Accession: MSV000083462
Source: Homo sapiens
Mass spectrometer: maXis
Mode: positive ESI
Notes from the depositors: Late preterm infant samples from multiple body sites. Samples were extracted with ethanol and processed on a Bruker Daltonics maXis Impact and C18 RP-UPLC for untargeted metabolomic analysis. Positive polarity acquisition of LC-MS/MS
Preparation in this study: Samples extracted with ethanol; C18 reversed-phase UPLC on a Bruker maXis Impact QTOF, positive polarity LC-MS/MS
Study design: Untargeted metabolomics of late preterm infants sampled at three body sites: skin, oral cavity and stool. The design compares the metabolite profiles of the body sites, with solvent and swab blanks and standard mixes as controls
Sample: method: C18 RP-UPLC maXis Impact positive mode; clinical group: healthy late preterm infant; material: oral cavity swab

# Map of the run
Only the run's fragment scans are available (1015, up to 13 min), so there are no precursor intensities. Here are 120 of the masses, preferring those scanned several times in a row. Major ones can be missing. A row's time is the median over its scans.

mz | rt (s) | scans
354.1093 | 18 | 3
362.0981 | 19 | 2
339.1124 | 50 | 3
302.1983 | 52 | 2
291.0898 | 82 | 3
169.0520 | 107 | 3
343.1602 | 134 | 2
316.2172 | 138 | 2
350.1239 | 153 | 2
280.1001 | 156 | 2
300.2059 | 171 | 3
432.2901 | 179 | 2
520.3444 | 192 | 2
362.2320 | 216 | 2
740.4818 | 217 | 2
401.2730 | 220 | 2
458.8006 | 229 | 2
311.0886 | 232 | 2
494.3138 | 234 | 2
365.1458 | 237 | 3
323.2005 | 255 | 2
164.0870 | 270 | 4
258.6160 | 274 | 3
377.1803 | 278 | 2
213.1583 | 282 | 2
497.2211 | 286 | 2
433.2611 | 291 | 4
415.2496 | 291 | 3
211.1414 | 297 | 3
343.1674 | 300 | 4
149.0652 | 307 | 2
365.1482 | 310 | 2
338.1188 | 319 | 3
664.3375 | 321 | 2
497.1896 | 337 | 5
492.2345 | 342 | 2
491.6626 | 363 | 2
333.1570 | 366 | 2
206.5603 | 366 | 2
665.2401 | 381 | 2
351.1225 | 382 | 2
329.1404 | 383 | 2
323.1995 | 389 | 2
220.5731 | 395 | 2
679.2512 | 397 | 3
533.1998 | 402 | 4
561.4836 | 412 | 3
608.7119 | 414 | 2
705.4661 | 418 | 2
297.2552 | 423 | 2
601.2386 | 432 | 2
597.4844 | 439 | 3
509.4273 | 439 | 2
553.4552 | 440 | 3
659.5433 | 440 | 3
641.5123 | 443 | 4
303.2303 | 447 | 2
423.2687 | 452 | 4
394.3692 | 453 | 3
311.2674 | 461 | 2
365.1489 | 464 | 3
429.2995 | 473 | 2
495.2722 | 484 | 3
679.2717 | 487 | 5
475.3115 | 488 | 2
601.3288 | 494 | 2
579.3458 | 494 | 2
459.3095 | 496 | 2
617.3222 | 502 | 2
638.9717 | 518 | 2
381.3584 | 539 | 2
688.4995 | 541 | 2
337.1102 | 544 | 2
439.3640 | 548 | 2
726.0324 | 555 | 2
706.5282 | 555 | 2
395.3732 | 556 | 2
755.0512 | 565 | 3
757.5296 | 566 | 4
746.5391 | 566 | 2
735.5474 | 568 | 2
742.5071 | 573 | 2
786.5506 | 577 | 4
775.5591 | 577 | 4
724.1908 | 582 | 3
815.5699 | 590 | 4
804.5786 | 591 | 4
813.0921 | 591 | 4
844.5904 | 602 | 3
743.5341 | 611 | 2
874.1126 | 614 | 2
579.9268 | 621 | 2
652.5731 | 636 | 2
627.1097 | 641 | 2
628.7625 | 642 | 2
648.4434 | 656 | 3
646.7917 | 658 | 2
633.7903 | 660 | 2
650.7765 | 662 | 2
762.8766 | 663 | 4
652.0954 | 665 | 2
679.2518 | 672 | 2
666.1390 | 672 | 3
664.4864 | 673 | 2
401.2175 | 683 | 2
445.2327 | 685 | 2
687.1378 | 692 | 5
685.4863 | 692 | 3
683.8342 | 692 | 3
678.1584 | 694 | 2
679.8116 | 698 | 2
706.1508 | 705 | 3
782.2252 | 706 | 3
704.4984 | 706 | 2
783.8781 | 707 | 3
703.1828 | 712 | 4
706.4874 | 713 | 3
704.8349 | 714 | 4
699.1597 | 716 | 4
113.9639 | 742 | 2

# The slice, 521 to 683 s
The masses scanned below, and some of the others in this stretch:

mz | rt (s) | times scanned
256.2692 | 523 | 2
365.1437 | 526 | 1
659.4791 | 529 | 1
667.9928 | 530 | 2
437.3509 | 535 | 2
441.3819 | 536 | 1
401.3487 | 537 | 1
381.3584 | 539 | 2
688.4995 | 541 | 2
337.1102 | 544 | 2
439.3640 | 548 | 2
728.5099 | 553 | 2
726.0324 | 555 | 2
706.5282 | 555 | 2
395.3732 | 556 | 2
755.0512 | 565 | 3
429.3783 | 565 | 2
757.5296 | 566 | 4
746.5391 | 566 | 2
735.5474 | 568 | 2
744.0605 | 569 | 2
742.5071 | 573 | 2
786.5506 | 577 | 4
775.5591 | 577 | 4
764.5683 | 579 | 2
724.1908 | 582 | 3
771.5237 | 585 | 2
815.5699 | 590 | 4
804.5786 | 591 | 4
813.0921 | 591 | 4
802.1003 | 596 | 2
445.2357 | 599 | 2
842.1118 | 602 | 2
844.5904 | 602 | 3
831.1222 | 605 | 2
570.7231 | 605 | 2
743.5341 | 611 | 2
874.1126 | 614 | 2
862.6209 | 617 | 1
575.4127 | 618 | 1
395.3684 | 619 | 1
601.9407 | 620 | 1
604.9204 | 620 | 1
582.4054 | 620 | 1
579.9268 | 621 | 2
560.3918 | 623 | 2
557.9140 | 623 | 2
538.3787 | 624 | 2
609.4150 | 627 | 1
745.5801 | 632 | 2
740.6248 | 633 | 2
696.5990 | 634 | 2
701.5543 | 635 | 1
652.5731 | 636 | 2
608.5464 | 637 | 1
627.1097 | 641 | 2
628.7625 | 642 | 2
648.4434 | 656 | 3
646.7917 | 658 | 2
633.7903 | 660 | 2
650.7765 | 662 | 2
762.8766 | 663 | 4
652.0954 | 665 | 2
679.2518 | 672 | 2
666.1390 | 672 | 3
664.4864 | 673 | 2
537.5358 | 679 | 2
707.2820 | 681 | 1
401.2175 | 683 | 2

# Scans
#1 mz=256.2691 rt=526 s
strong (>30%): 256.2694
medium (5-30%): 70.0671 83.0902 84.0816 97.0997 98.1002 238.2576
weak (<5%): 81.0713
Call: Neutral losses: H2O to 238.2576. No confident formula. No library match.

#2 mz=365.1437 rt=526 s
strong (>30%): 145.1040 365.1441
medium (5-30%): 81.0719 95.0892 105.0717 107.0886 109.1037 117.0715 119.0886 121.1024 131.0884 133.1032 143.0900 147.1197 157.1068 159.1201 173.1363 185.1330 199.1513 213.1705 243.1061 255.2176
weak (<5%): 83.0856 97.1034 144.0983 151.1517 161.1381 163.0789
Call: By mass alone: 121.1024 C9H13+, 83.0856 C6H11+, 81.0719 C6H9+. No confident formula. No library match.

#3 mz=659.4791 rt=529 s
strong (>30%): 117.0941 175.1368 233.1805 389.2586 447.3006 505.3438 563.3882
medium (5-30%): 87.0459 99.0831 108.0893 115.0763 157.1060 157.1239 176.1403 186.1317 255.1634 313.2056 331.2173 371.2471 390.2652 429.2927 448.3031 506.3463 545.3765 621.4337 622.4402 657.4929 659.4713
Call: By mass alone: 87.0459 C4H7O2+. No confident formula. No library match.

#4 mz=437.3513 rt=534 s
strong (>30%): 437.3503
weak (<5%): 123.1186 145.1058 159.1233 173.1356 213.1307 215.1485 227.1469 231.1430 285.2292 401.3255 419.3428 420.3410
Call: Neutral losses: H2O to 419.3428. By mass alone: 123.1186 C9H15+. No confident formula. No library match.

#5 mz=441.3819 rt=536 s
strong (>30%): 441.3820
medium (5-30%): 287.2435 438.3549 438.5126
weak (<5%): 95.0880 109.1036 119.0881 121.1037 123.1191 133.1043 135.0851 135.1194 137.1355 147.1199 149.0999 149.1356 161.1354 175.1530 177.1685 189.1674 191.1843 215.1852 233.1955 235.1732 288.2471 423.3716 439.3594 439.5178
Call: Neutral losses: H2O to 423.3716. No confident formula. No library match.

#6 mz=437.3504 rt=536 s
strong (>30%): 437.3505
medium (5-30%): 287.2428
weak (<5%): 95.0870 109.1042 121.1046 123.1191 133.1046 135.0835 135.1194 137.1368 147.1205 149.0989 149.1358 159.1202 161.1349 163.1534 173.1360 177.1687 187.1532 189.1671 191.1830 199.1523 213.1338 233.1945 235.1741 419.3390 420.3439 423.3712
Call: Neutral losses: H2O to 419.3390. By mass alone: 95.0870 C7H11+. No confident formula. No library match.

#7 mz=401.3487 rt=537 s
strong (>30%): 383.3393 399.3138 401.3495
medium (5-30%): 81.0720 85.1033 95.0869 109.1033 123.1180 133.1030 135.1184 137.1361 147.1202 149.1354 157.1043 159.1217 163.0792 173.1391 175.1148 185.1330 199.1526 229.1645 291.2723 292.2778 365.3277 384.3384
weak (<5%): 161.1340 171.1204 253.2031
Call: Neutral losses: H2O to 383.3393, 2 H2O to 365.3277. By mass alone: 135.1184 C10H15+, 123.1180 C9H15+, 109.1033 C8H13+, 95.0869 C7H11+. No confident formula. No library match.

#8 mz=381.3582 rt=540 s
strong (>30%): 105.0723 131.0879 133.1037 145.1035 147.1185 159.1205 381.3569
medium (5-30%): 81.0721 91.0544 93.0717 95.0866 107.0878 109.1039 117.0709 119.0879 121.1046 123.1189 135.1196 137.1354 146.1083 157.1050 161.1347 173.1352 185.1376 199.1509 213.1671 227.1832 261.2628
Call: By mass alone: 123.1189 C9H15+, 95.0866 C7H11+, 93.0717 C7H9+. No confident formula. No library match.

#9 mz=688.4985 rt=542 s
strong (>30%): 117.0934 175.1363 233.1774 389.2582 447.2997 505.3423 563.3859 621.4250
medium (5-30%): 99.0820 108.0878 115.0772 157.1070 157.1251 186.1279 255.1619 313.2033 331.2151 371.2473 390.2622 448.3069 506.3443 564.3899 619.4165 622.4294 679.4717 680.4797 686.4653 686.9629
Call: Best ion formula, uncertain: C37H70NO10+. This ion alone may not settle the call.
Peaks:
  m/z 99.0820 C6H11O+
  m/z 115.0772 C6H11O2+
  m/z 186.1279 C13H16N+
  m/z 313.2033 C17H29O5+
  m/z 389.2582 C20H37O7+
  m/z 447.2997 C23H43O8+
  m/z 505.3423 C26H49O9+
  m/z 563.3859 C29H55O10+

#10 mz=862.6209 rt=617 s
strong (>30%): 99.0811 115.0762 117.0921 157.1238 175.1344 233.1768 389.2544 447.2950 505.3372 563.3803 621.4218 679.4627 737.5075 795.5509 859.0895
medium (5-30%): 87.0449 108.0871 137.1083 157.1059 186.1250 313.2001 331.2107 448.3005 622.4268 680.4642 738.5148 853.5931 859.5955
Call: By mass alone: 137.1083 C8H13N2+, 87.0449 C4H7O2+. No confident formula. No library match.

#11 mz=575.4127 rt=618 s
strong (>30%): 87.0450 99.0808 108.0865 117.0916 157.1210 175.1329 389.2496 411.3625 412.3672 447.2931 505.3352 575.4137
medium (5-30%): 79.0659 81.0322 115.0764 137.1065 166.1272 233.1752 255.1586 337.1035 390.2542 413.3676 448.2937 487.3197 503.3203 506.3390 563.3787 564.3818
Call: By mass alone: 87.0450 C4H7O2+. No confident formula. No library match.

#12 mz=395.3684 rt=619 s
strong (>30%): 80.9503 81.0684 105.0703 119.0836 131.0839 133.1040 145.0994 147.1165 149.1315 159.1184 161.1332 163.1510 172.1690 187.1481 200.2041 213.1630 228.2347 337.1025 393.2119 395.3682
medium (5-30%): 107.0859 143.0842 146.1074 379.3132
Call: The ion is C29H47+. This scan alone may not settle the call.

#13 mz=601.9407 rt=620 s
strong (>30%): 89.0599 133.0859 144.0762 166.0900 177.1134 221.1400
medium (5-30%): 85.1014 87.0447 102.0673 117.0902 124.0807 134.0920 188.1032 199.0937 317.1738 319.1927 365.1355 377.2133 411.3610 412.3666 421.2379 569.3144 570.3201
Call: By mass alone: 89.0599 C4H9O2+, 87.0447 C4H7O2+, 85.1014 C6H13+. Possible markers: 89.0599 (polyethylene glycol unit). No confident formula. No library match.

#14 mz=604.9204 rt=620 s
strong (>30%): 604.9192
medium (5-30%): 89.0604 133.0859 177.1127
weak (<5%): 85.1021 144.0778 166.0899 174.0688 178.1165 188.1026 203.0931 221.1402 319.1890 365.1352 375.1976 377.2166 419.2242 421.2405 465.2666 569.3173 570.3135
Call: By mass alone: 89.0604 C4H9O2+, 85.1021 C6H13+. Possible markers: 89.0604 (polyethylene glycol unit). No confident formula. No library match.

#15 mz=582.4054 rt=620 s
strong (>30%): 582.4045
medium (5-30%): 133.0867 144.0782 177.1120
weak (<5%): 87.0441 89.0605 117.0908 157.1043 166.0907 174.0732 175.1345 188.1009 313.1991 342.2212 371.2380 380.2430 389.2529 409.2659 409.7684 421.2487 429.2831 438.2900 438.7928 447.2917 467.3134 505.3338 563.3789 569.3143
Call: By mass alone: 89.0605 C4H9O2+, 87.0441 C4H7O2+. Possible markers: 89.0605 (polyethylene glycol unit). No confident formula. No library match.

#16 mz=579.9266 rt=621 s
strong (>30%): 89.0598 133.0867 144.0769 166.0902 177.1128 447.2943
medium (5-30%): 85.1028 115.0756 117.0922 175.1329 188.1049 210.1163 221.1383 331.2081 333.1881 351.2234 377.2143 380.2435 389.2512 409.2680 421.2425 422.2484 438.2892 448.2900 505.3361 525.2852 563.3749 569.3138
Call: By mass alone: 89.0598 C4H9O2+, 85.1028 C6H13+. Possible markers: 89.0598 (polyethylene glycol unit). No confident formula. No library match.

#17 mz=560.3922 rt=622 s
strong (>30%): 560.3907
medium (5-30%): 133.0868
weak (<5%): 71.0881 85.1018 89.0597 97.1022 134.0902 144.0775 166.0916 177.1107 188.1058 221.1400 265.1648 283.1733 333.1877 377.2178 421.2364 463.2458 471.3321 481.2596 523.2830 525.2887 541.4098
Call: By mass alone: 97.1022 C7H13+, 89.0597 C4H9O2+, 85.1018 C6H13+. Possible markers: 89.0597 (polyethylene glycol unit). No confident formula. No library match.

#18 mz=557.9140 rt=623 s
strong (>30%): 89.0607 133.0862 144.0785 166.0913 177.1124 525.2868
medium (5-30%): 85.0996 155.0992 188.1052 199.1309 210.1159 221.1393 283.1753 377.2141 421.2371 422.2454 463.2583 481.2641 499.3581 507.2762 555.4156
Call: By mass alone: 89.0607 C4H9O2+, 85.0996 C6H13+. Possible markers: 89.0607 (polyethylene glycol unit). No confident formula. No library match.

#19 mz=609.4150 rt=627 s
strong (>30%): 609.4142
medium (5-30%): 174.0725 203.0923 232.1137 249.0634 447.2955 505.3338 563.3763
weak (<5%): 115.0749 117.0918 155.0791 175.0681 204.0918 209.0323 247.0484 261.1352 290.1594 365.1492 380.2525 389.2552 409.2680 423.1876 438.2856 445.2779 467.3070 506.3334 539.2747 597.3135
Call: Neutral losses: C2H6O to 563.3763. No confident formula. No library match.

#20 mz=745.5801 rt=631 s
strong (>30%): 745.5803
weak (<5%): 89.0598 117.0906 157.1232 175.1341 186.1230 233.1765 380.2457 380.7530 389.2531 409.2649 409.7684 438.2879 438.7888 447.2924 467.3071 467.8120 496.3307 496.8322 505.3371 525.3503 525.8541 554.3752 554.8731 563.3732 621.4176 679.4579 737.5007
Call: The ion is C40H82NaO10+. This ion alone may not settle the call.

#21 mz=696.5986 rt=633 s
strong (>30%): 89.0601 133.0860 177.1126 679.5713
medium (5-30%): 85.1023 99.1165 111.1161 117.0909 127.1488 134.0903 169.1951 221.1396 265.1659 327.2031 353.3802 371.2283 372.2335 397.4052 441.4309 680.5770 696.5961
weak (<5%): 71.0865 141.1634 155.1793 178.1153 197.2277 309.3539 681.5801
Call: Likely formula C38H78O9 ([M+NH4]+, ion C38H82NO9+).
Peaks:
  m/z 71.0865 C5H11+
  m/z 85.1023 C6H13+
  m/z 99.1165 C7H15+
  m/z 111.1161 C8H15+
  m/z 117.0909 C6H13O2+
  m/z 127.1488 C9H19+
  m/z 141.1634 C10H21+
  m/z 155.1793 C11H23+
  m/z 169.1951 C12H25+
  m/z 197.2277 C14H29+
  m/z 265.1659 C12H25O6+
  m/z 309.3539 C22H45+
  m/z 327.2031 C14H31O8+
  m/z 353.3802 C24H49O+
  m/z 371.2283 C16H35O9+
  m/z 679.5713 C38H79O9+ (loss of NH3)
  m/z 696.5961 C38H82NO9+ (precursor)
Possible structures for C38H78O9 [M+NH4]+ (probability):
  CCCCCCCCCCCCCCCCCCCCCCOCCOCCOCCOCCOCCOCCOCCOCCO (in silico): 0.17
  other: 0.83

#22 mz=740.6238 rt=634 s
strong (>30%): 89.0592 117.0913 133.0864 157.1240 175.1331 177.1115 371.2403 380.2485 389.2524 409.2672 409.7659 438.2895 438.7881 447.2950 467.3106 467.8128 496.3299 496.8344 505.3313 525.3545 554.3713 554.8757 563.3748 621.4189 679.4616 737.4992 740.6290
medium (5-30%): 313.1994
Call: The ion is C40H86NO10+. This scan alone may not settle the call. Much of the strong signal is not assigned to this ion.

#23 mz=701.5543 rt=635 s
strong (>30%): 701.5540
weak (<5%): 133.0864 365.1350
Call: Elutes with scan 21, and together they fit one molecule, C38H78O9, as [M+NH4]+ there and [M+Na]+ here. That would make the ion C38H78NaO9+.

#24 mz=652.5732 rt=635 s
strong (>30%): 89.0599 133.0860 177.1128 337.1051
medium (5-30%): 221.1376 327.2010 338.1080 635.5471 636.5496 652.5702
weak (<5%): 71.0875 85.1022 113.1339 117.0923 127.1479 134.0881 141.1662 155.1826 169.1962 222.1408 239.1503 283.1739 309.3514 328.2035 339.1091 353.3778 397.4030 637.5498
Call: Likely formula C36H74O8 ([M+NH4]+, ion C36H78NO8+).
Peaks:
  m/z 85.1022 C6H13+
  m/z 327.2010 C14H31O8+
  m/z 635.5471 C36H75O8+ (loss of NH3)
  m/z 652.5702 C36H78NO8+ (precursor)
Possible structures for C36H74O8 [M+NH4]+ (probability):
  CCCCCCCCCCCCCCCCCCCCCCOCCOCCOCCOCCOCCOCCOCCO (in silico): 0.11
  other: 0.89

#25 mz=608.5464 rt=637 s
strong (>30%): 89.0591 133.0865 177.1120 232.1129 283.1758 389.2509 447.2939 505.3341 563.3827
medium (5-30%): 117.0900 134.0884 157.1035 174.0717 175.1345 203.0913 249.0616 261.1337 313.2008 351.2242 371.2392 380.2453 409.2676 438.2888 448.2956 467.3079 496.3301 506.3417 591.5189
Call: Best ion formula, uncertain: C34H74NO7+.

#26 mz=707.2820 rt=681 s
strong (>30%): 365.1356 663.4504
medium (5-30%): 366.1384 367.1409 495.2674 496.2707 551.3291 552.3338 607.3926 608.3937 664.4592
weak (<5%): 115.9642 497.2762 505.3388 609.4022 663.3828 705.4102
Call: Best ion formula, uncertain: C40H44NaO10+. This ion alone may not settle the call.

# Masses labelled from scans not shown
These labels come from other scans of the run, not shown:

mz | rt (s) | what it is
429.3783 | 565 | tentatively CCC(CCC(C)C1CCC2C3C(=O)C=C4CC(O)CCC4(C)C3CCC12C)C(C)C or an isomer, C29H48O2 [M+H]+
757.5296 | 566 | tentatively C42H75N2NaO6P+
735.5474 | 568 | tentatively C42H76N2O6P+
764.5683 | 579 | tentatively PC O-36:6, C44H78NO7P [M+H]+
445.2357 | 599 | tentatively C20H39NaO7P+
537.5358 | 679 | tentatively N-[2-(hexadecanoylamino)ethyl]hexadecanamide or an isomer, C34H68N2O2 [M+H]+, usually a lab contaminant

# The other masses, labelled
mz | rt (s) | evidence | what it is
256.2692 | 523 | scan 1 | unassigned
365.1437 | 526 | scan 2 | unassigned
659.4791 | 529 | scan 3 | unassigned
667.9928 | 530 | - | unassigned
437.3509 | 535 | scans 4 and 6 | unassigned
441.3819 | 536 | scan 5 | unassigned
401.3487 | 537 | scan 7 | unassigned
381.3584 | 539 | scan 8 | unassigned
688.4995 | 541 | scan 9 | tentatively C37H70NO10+
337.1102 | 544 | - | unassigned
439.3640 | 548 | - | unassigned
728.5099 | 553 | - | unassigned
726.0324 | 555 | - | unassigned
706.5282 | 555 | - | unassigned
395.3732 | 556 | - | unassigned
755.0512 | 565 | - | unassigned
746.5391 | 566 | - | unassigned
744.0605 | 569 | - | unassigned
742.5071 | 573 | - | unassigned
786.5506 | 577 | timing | probably [M+Na]+ of the molecule that gives 764.5683 (tentatively PC O-36:6)
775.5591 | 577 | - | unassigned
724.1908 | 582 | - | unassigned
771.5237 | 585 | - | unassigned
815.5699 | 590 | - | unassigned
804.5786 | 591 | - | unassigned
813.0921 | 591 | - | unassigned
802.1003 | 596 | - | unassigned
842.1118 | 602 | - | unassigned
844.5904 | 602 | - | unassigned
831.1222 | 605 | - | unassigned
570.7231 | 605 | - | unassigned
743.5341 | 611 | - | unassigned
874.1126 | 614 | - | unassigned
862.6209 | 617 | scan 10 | unassigned
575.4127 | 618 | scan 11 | unassigned
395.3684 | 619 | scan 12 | probably C29H47+
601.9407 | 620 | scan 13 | unassigned
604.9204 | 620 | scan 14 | unassigned
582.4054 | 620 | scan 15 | unassigned
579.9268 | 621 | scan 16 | unassigned
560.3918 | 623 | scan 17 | unassigned
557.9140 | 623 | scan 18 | unassigned
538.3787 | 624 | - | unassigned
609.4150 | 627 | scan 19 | unassigned
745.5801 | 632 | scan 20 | probably C40H82NaO10+
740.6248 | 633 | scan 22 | probably C40H86NO10+ (the spectrum may be mixed)
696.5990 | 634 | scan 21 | probably C38H78O9 [M+NH4]+
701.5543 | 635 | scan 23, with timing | probably [M+Na]+ of the molecule that gives 696.5990 (C38H78O9)
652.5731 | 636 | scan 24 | probably C36H74O8 [M+NH4]+
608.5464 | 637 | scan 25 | tentatively C34H74NO7+
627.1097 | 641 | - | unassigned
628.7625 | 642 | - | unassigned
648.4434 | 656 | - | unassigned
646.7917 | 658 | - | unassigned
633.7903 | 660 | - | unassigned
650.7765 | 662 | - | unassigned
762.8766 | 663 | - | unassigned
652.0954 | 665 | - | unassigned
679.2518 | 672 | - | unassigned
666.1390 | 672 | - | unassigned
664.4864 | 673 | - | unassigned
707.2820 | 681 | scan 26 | tentatively C40H44NaO10+
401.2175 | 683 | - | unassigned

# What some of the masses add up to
- At 579 s, 2 masses probably come from one molecule, tentatively PC O-36:6 (C44H78NO7P): 764.5683 [M+H]+ and 786.5506 [M+Na]+.
- At 634 s, 2 masses probably come from one molecule, C38H78O9: 696.5990 [M+NH4]+ and 701.5543 [M+Na]+.